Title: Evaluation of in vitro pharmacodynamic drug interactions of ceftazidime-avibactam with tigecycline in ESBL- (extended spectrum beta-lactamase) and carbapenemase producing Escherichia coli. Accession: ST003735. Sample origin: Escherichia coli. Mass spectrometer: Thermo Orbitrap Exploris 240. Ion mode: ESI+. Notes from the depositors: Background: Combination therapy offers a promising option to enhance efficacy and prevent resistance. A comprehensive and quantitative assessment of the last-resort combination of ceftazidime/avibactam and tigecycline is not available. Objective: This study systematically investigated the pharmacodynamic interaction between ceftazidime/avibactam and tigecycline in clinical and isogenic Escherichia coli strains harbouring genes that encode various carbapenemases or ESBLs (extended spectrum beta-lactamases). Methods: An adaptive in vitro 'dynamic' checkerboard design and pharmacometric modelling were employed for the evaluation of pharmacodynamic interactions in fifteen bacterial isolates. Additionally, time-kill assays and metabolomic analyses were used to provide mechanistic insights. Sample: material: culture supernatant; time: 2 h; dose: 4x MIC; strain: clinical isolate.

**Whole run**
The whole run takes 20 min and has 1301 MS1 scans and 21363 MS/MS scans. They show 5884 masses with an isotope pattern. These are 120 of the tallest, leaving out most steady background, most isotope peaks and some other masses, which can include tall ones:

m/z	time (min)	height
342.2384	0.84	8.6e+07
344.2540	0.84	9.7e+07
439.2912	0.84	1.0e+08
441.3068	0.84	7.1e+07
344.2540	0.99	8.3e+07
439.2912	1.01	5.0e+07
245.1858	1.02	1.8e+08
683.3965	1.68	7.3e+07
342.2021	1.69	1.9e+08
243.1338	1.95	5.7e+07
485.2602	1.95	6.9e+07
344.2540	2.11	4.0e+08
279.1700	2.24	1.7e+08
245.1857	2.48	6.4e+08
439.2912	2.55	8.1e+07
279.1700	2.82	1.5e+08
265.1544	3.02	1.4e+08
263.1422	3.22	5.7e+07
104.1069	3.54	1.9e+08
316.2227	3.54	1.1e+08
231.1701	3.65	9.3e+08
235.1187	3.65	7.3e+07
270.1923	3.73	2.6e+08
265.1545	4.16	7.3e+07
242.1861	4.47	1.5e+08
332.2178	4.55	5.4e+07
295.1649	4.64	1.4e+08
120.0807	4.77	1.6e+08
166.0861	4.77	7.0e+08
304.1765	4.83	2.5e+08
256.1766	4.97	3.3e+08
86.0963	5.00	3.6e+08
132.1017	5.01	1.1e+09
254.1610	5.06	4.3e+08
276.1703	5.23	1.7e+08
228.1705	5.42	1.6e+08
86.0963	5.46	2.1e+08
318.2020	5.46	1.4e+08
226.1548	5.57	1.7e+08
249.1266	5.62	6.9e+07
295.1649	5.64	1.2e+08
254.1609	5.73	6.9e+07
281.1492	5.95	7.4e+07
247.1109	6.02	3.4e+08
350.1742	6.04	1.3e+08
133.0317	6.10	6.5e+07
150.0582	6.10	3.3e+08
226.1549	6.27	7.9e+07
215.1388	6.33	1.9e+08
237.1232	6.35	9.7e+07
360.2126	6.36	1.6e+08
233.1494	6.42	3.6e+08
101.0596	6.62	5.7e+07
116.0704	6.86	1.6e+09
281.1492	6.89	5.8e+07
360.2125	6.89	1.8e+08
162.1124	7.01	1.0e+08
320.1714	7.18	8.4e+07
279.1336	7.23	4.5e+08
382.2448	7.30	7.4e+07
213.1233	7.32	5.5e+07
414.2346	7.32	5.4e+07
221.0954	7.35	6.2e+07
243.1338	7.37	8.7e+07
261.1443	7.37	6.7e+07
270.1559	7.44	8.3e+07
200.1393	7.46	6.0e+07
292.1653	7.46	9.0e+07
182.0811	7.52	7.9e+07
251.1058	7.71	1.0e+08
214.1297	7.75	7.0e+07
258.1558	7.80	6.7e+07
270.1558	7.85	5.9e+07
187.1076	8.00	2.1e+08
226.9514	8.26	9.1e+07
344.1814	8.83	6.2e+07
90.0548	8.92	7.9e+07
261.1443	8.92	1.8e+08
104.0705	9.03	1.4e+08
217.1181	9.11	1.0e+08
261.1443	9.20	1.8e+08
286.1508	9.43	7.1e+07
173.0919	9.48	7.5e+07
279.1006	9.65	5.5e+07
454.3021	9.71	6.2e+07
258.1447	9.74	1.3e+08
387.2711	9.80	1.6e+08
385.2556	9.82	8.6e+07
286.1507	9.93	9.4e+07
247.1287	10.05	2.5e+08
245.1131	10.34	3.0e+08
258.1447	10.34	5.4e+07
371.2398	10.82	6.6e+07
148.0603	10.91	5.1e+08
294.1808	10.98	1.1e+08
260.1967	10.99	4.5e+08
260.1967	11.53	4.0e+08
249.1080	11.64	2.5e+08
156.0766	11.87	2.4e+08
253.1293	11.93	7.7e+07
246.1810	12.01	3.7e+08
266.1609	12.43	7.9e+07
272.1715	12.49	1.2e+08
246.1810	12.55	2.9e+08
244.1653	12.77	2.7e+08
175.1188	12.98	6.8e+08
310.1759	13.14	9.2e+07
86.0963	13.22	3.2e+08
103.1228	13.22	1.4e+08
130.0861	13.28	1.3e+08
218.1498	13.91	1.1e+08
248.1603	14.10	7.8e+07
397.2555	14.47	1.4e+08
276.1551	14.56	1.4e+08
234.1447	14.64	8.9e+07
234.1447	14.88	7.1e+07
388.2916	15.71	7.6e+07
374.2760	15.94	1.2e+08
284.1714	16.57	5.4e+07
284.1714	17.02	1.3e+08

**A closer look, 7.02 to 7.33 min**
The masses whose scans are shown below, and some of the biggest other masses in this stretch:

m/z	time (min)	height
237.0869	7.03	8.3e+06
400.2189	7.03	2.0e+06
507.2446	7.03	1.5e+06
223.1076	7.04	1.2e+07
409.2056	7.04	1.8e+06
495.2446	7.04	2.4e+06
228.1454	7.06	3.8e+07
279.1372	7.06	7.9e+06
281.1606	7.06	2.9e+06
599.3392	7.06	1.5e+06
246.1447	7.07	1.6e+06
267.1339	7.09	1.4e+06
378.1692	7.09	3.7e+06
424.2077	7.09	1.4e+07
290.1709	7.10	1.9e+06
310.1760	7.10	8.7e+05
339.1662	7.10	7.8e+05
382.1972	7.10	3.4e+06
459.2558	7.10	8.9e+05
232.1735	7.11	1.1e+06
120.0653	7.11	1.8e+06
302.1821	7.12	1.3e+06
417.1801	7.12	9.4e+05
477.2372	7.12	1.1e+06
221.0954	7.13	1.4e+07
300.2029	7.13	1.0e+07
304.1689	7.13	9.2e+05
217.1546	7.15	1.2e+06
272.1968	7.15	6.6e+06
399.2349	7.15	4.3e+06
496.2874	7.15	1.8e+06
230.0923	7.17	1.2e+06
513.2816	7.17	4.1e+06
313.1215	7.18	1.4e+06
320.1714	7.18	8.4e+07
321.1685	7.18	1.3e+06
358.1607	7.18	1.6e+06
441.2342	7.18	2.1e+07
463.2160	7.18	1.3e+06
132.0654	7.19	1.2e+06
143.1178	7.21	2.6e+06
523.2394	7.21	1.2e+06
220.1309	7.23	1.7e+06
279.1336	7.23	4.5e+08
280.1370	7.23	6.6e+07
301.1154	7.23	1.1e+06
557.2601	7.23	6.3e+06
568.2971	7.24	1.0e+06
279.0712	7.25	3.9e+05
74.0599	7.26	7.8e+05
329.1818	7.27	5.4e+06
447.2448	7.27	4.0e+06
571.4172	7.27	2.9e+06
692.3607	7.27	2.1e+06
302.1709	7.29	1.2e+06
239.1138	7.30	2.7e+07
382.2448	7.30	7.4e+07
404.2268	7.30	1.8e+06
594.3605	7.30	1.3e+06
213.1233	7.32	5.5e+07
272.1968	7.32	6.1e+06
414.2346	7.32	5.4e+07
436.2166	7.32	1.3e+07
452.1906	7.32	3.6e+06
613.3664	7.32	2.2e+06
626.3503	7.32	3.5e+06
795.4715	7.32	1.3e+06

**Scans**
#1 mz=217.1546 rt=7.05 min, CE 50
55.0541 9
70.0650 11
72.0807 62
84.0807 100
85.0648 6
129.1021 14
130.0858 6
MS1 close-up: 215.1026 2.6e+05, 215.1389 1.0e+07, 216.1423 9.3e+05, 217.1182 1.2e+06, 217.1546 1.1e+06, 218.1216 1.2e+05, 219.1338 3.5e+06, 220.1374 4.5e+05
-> C10H21N2O3+; most likely C10H20N2O3 as [M+H]+. No structure assigned. The spectrum may be mixed.
Structure candidates for C10H20N2O3 [M+H]+, most likely first: 0.12 Valylvaline, CC(C)C(N)C(=O)NC(C(=O)O)C(C)C; 0.88 not listed
Assigned peaks: 130.0858 C6H12NO2+ (loss of C4H9NO); 129.1021 C6H13N2O+ (loss of C4H8O2); 85.0648 C5H9O+; 84.0807 C5H10N+; 72.0807 C4H10N+; 70.0650 C4H8N+; 55.0541 C4H7+

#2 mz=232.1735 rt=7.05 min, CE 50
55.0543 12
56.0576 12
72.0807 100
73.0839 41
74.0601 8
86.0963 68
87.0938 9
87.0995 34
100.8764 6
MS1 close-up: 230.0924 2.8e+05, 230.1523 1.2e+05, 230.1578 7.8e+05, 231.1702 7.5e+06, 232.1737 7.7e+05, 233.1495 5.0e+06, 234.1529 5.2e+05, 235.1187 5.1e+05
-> Tentatively ValylIsoleucine, CCC(C)C(NC(=O)C(N)C(C)C)C(=O)O or a related isomer (C11H22N2O3, [M+H]+). Likely class: Carboxylic acids and derivatives. What was isolated is the M+1 isotope of that ion.

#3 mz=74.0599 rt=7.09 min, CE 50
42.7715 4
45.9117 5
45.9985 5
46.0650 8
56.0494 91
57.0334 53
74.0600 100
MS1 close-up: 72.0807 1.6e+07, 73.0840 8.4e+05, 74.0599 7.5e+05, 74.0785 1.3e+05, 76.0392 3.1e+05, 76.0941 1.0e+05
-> C3H8NO+; most likely C3H7NO as [M+H]+. No structure assigned.
Structure candidates for C3H7NO [M+H]+, most likely first: 0.39 Aminoacetone, CC(=O)CN; 0.09 Propanamide, CCC(N)=O; 0.03 2-aminoprop-2-en-1-ol, C=C(N)CO; 0.49 not listed
Assigned peaks: 74.0600 C3H8NO+ precursor; 57.0334 C3H5O+ (loss of NH3); 56.0494 C3H6N+ (loss of H2O); 46.0650 C2H8N+ (loss of CO)

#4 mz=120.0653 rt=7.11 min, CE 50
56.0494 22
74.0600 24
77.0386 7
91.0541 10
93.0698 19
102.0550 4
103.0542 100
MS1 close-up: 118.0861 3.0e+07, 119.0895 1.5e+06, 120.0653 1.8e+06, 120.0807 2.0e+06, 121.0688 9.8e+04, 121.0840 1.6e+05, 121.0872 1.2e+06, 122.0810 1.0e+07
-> Ion formula C4H10NO3+; adduct and structure open. The spectrum may be mixed.

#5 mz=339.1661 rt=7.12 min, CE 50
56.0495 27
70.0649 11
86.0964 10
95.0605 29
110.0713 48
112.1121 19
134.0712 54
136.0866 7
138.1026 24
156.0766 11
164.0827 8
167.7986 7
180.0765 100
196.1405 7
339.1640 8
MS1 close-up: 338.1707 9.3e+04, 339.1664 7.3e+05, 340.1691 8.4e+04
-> Ion formula probably C15H23N4O5+.
Assigned peaks: 339.1640 C15H23N4O5+ precursor; 180.0765 C8H10N3O2+; 164.0827 C8H10N3O+; 156.0766 C6H10N3O2+; 138.1026 C7H12N3+; 136.0866 C7H10N3+; 134.0712 C7H8N3+; 112.1121 C7H14N+; 110.0713 C5H8N3+; 95.0605 C5H7N2+; 86.0964 C5H12N+; 70.0649 C4H8N+; 56.0495 C3H6N+

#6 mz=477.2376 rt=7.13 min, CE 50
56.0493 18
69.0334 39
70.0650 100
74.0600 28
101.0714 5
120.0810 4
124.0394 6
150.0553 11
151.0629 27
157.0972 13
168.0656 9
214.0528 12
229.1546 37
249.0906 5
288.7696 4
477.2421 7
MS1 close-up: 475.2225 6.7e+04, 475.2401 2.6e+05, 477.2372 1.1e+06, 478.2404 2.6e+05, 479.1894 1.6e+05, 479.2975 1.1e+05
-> C20H37N4O7S+; most likely C20H36N4O7S as [M+H]+. No structure assigned. Likely class: Polypeptides. A better scan would help confirm this.
Assigned peaks: 477.2421 C20H37N4O7S+ precursor; 229.1546 C11H21N2O3+; 214.0528 C9H12NO3S+; 168.0656 C8H10NO3+; 157.0972 C7H13N2O2+; 151.0629 C8H9NO2+•; 150.0553 C8H8NO2+; 124.0394 C6H6NO2+; 120.0810 C8H10N+; 101.0714 C4H9N2O+; 74.0600 C3H8NO+; 70.0650 C4H8N+; 69.0334 C4H5O+; 56.0493 C3H6N+

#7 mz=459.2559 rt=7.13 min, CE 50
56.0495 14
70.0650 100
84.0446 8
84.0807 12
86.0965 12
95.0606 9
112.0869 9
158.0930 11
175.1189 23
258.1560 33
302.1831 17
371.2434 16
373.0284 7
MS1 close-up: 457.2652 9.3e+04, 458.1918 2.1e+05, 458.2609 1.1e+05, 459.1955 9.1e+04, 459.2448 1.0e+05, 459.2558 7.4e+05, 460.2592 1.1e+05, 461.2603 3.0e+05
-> Ion formula probably C19H35N6O7+. This spectrum alone may not be enough to confirm it.
Assigned peaks: 258.1560 C10H20N5O3+; 175.1189 C6H15N4O2+; 158.0930 C6H12N3O2+; 112.0869 C5H10N3+; 95.0606 C5H7N2+; 86.0965 C5H12N+; 84.0807 C5H10N+; 84.0446 C4H6NO+; 70.0650 C4H8N+; 56.0495 C3H6N+

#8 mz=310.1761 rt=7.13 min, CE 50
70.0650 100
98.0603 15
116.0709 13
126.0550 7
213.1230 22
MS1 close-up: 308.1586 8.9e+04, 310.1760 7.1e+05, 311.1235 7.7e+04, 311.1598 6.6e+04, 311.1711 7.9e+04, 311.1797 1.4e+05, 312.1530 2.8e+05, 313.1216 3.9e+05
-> [M+H]+ of C15H23N3O4; probably Pro-Pro-Pro, O=C(O)C1CCCN1C(=O)C1CCCN1C(=O)C1CCCN1 or a near isomer. Likely class: Polypeptides.
Assigned peaks: 213.1230 C10H17N2O3+ (loss of C5H7NO); 126.0550 C6H8NO2+; 116.0709 C5H10NO2+; 98.0603 C5H8NO+; 70.0650 C4H8N+

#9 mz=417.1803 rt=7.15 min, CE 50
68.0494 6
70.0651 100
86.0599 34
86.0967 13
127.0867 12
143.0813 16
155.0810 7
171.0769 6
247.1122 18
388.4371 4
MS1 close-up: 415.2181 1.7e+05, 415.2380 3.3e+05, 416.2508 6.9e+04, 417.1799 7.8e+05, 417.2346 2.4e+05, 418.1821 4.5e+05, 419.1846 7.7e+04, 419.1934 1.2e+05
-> Tentative formulas, best first: C25H25N2O4+, score 0.85. If right, neutral C25H24N2O4, [M+H]+. If C25H25N2O4+: assigned ions: 247.1122 C18H15O+, 171.0769 C7H11N2O3+, 155.0810 C7H11N2O2+, 143.0813 C6H11N2O2+, 127.0867 C6H11N2O+, 86.0967 C5H12N+, 86.0599 C4H8NO+, 70.0651 C4H8N+, 68.0494 C4H6N+.

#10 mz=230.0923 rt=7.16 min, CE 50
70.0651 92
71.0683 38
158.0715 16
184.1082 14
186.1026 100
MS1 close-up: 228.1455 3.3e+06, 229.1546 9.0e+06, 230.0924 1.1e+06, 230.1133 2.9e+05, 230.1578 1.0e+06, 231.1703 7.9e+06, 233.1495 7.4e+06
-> Ion formula probably C12H12N3O2+. The spectrum may be mixed.
Assigned peaks: 186.1026 C11H12N3+ (loss of CO2); 158.0715 C9H8N3+ (loss of C3H4O2); 70.0651 C4H8N+

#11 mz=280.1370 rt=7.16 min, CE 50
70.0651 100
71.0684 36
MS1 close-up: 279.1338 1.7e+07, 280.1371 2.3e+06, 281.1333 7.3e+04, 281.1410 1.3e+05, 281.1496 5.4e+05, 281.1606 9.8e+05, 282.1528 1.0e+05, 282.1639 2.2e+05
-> C14H19N2O4+; most likely C14H18N2O4 as [M+H]+. No structure assigned. Likely class: Carboxylic acids and derivatives. What was isolated is the M+1 isotope of that ion.

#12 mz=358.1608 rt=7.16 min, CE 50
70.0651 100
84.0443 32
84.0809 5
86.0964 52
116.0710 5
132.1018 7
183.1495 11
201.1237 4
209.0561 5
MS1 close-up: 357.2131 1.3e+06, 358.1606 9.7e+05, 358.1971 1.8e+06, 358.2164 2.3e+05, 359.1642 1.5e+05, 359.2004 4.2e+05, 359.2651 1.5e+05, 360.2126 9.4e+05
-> C15H24N3O7+; most likely C15H23N3O7 as [M+H]+. No structure assigned. A better scan would help confirm this. The spectrum may be mixed.
Assigned peaks: 209.0561 C9H9N2O4+; 201.1237 C9H17N2O3+; 183.1495 C10H19N2O+; 132.1018 C6H14NO2+; 116.0710 C5H10NO2+; 86.0964 C5H12N+; 84.0809 C5H10N+; 84.0443 C4H6NO+; 70.0651 C4H8N+

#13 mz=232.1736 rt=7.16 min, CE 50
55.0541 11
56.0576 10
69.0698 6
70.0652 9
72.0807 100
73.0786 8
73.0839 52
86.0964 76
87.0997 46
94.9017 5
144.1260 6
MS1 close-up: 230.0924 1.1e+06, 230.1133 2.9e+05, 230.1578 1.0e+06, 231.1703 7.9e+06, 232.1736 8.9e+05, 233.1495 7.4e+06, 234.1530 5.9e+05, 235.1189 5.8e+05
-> Tentatively ValylIsoleucine, CCC(C)C(NC(=O)C(N)C(C)C)C(=O)O or a related isomer (C11H22N2O3, [M+H]+). Likely class: Carboxylic acids and derivatives. What was isolated is the M+1 isotope of that ion.

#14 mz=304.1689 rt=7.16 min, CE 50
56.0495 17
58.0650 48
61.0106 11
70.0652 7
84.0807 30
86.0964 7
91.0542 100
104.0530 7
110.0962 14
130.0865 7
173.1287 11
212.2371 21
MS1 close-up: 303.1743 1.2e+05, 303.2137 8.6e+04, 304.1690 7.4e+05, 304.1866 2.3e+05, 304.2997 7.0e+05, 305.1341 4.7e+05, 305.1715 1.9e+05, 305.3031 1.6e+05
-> Tentative formulas, best first: C13H26N3O3S+, score 0.69; C21H22NO+, score 0.31. If right, neutral C13H25N3O3S, [M+H]+. If C13H26N3O3S+: fragment formulas: 173.1287 C8H17N2O2+, 130.0865 C6H12NO2+, 110.0962 C7H12N+, 104.0530 C4H10NS+, 91.0542 C7H7+, 86.0964 C5H12N+, 84.0807 C5H10N+, 70.0652 C4H8N+, 61.0106 C2H5S+, 58.0650 C3H8N+, 56.0495 C3H6N+. The spectrum may be mixed.

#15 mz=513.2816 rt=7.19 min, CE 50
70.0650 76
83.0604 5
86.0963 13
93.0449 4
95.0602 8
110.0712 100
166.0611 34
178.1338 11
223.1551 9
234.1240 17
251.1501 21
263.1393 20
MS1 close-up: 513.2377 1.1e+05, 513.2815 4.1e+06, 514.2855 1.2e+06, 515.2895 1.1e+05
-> Tentatively Angiotensin I/II (5-8), CCC(C)C(N)C(=O)NC(Cc1cnc[nH]1)C(=O)N1CCCC1C(=O)NC(Cc1ccccc1)C(=O)O or a related isomer (C26H36N6O5, [M+H]+). Likely class: Polypeptides.
Assigned peaks: 263.1393 C14H19N2O3+; 251.1501 C12H19N4O2+; 234.1240 C12H16N3O2+; 223.1551 C11H19N4O+; 178.1338 C10H16N3+; 166.0611 C7H8N3O2+; 110.0712 C5H8N3+; 95.0602 C5H7N2+; 93.0449 C5H5N2+; 86.0963 C5H12N+; 83.0604 C4H7N2+; 70.0650 C4H8N+

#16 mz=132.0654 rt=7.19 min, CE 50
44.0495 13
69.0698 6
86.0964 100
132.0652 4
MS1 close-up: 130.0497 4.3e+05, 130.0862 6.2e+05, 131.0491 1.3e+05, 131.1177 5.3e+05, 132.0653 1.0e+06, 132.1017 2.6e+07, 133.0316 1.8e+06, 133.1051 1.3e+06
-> Ion formula C5H10NO3+; adduct and structure open. Some main peaks are unassigned, so the spectrum may be mixed. The spectrum may be mixed.

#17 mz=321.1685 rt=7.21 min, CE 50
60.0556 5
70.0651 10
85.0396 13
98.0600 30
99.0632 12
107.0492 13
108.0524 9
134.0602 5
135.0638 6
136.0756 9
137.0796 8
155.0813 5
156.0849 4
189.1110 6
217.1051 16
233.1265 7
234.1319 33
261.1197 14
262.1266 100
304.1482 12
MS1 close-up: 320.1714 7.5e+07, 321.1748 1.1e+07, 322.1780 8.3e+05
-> Probably not a sample metabolite as such: magnesium adduct ion, MgC12H29N2O4S+. The spectrum may be mixed.

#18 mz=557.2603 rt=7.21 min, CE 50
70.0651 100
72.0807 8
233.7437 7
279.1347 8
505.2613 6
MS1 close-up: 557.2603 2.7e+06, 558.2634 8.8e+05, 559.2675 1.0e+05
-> Ion formula probably C28H37N4O8+. A better scan would help confirm this.
Assigned peaks: 279.1347 C14H19N2O4+; 72.0807 C4H10N+; 70.0651 C4H8N+

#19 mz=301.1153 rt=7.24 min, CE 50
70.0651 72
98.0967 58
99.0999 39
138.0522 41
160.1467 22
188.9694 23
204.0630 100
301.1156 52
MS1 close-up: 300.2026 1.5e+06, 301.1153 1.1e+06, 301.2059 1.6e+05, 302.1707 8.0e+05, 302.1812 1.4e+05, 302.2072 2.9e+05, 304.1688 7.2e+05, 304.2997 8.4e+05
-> C14H18N2NaO4+; most likely C14H18N2O4 as [M+Na]+. No structure assigned. Likely class: Carboxylic acids and derivatives.
Structure candidates for C14H18N2O4 [M+Na]+, most likely first: 0.23 prolyltyrosine, O=C(O)C(Cc1ccc(O)cc1)NC(=O)C1CCCN1; 0.06 tyrosyl-proline, NC(Cc1ccc(O)cc1)C(=O)N1CCCC1C(=O)O; 0.71 not listed
Assigned peaks: 301.1156 C14H18N2NaO4+ precursor; 204.0630 C9H11NNaO3+ (loss of C5H7NO); 138.0522 C5H9NNaO2+; 98.0967 C6H12N+; 70.0651 C4H8N+

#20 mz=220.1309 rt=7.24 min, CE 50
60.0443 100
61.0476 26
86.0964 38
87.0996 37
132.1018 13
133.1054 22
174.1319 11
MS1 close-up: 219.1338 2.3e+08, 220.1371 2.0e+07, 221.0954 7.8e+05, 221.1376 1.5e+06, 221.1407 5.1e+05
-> Fragments with one fitting formula: 132.1018 C6H14NO2+, 86.0964 C5H12N+, 60.0443 C2H6NO+. The spectrum may be mixed.

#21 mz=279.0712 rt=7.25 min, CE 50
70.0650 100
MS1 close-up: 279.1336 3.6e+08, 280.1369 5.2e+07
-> Ion formula probably C9H17KN2NaO4+. Another ion of the same compound would help confirm this. The spectrum may be mixed.
Assigned peaks: 70.0650 C4H8N+

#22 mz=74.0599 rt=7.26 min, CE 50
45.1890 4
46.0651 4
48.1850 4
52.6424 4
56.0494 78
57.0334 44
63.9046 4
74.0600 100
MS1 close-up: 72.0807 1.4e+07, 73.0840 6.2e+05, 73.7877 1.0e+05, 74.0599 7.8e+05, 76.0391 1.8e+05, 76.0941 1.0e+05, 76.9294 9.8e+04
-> C3H8NO+; most likely C3H7NO as [M+H]+. No structure assigned.
Structure candidates for C3H7NO [M+H]+, most likely first: 0.39 Aminoacetone, CC(=O)CN; 0.09 Propanamide, CCC(N)=O; 0.03 2-aminoprop-2-en-1-ol, C=C(N)CO; 0.49 not listed
Assigned peaks: 74.0600 C3H8NO+ precursor; 57.0334 C3H5O+ (loss of NH3); 56.0494 C3H6N+ (loss of H2O); 46.0651 C2H8N+ (loss of CO)

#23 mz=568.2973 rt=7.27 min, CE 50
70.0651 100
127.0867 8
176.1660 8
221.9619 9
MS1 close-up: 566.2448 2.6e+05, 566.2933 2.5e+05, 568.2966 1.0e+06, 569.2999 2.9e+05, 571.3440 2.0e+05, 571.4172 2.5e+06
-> Ion formula probably C26H42N5O9+.
Assigned peaks: 221.9619 C3N3O9+; 127.0867 C6H11N2O+; 70.0651 C4H8N+

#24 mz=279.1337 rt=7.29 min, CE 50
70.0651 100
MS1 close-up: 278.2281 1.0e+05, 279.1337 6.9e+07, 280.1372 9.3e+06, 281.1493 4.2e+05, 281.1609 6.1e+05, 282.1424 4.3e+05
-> Elutes with scan 19, and together they fit one molecule, C14H18N2O4, as [M+Na]+ there and [M+H]+ here. That would make the ion C14H19N2O4+.
Structure candidates for C14H18N2O4 [M+H]+, most likely first: 0.41 prolyltyrosine, O=C(O)C(Cc1ccc(O)cc1)NC(=O)C1CCCN1; 0.59 not listed
Assigned peaks: 70.0651 C4H8N+

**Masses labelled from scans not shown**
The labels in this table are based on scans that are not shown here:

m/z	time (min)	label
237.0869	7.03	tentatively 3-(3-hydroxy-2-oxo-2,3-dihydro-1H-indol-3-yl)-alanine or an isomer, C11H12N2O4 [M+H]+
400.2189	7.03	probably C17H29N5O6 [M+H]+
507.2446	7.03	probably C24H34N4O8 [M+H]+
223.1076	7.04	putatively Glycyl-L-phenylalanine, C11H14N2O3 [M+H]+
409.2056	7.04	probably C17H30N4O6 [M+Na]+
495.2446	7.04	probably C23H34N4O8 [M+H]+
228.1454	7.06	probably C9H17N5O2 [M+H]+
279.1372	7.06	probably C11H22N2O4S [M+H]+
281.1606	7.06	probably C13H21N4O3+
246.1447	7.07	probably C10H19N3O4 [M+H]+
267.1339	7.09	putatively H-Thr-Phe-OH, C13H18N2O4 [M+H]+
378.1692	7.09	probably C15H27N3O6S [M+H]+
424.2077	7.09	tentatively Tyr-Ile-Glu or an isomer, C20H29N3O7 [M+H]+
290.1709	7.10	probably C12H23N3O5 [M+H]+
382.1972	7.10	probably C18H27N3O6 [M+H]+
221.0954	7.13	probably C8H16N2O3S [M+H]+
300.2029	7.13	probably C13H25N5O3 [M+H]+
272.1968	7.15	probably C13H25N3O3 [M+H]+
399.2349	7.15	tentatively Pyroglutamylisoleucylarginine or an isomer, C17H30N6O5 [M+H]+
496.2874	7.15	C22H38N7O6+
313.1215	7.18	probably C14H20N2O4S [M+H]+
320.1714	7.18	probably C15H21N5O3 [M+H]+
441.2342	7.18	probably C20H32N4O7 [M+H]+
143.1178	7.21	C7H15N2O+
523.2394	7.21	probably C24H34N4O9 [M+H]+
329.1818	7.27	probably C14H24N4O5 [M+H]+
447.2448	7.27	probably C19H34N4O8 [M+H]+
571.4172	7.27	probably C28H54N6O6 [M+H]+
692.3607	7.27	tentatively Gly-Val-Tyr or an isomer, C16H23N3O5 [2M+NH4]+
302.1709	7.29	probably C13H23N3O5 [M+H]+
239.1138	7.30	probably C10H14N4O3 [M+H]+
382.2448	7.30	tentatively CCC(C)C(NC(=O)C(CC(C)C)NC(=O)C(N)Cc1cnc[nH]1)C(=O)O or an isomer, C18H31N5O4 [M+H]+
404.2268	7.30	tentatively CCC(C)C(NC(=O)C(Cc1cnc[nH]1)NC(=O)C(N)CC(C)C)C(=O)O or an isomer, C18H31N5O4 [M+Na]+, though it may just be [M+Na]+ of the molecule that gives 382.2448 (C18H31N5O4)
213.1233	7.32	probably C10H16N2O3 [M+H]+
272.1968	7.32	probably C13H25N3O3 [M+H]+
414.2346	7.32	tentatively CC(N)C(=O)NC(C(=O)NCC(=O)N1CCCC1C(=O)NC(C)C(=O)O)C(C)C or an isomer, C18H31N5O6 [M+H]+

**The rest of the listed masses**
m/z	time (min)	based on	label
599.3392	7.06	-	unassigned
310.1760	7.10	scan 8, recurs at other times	likely Pro-Pro-Pro or an isomer, C15H23N3O4 [M+H]+ (perhaps background, or a peak's tail)
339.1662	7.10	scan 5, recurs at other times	tentatively C15H23N4O5+ (perhaps background, or a peak's tail)
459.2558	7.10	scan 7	tentatively C19H35N6O7+
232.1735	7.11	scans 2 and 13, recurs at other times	perhaps an isotope peak of C11H23N2O3+ (perhaps background, or a peak's tail)
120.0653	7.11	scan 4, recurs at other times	probably C4H10NO3+ (the spectrum may be mixed) (perhaps background, or a peak's tail)
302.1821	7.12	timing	probably an in-source fragment of the molecule that gives 459.2558 (tentatively C19H35N6O7+)
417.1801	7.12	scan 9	unassigned
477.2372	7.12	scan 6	probably C20H36N4O7S [M+H]+
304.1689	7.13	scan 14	unassigned
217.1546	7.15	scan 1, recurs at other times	probably C10H20N2O3 [M+H]+ (the spectrum may be mixed) (perhaps background, or a peak's tail)
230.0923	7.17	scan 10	tentatively C12H12N3O2+ (the spectrum may be mixed)
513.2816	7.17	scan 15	tentatively Angiotensin I/II (5-8) or an isomer, C26H36N6O5 [M+H]+
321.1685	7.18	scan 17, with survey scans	probably an isotope peak of 320.1714
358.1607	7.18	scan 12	probably C15H23N3O7 [M+H]+ (the spectrum may be mixed)
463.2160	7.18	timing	probably [M+Na]+ of the molecule that gives 441.2342 (C20H32N4O7)
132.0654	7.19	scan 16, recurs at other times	probably C5H10NO3+ (the spectrum may be mixed) (perhaps background, or a peak's tail)
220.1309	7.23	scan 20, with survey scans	probably an isotope peak of 219.1338
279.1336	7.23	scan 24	probably C14H18N2O4 [M+H]+
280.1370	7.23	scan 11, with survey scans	probably an isotope peak of 279.1336
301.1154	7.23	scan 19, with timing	probably [M+Na]+ of the molecule that gives 279.1336 (C14H18N2O4)
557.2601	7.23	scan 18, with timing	probably [2M+H]+ of the molecule that gives 279.1336 (C14H18N2O4)
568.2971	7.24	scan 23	tentatively C26H42N5O9+
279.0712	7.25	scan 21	tentatively C9H17KN2NaO4+ (the spectrum may be mixed)
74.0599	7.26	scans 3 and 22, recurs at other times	probably C3H7NO [M+H]+ (perhaps background, or a peak's tail)
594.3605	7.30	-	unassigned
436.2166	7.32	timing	probably [M+Na]+ of the molecule that gives 414.2346 (C18H31N5O6)
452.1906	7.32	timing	probably [M+K]+ of the molecule that gives 414.2346 (C18H31N5O6)
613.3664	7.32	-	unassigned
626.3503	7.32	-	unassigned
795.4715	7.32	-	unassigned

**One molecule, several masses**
- At 7.18 min, 2 masses probably come from one molecule, C20H32N4O7: 441.2342 [M+H]+ and 463.2160 [M+Na]+.
- At 7.23 min, 3 masses probably come from one molecule, C14H18N2O4: 279.1336 [M+H]+, 301.1154 [M+Na]+ and 557.2601 [2M+H]+.
- At 7.32 min, 3 masses probably come from one molecule, tentatively CC(N)C(=O)NC(C(=O)NCC(=O)N1CCCC1C(=O)NC(C)C(=O)O)C(C)C or an isomer (C18H31N5O6): 414.2346 [M+H]+, 436.2166 [M+Na]+ and 452.1906 [M+K]+.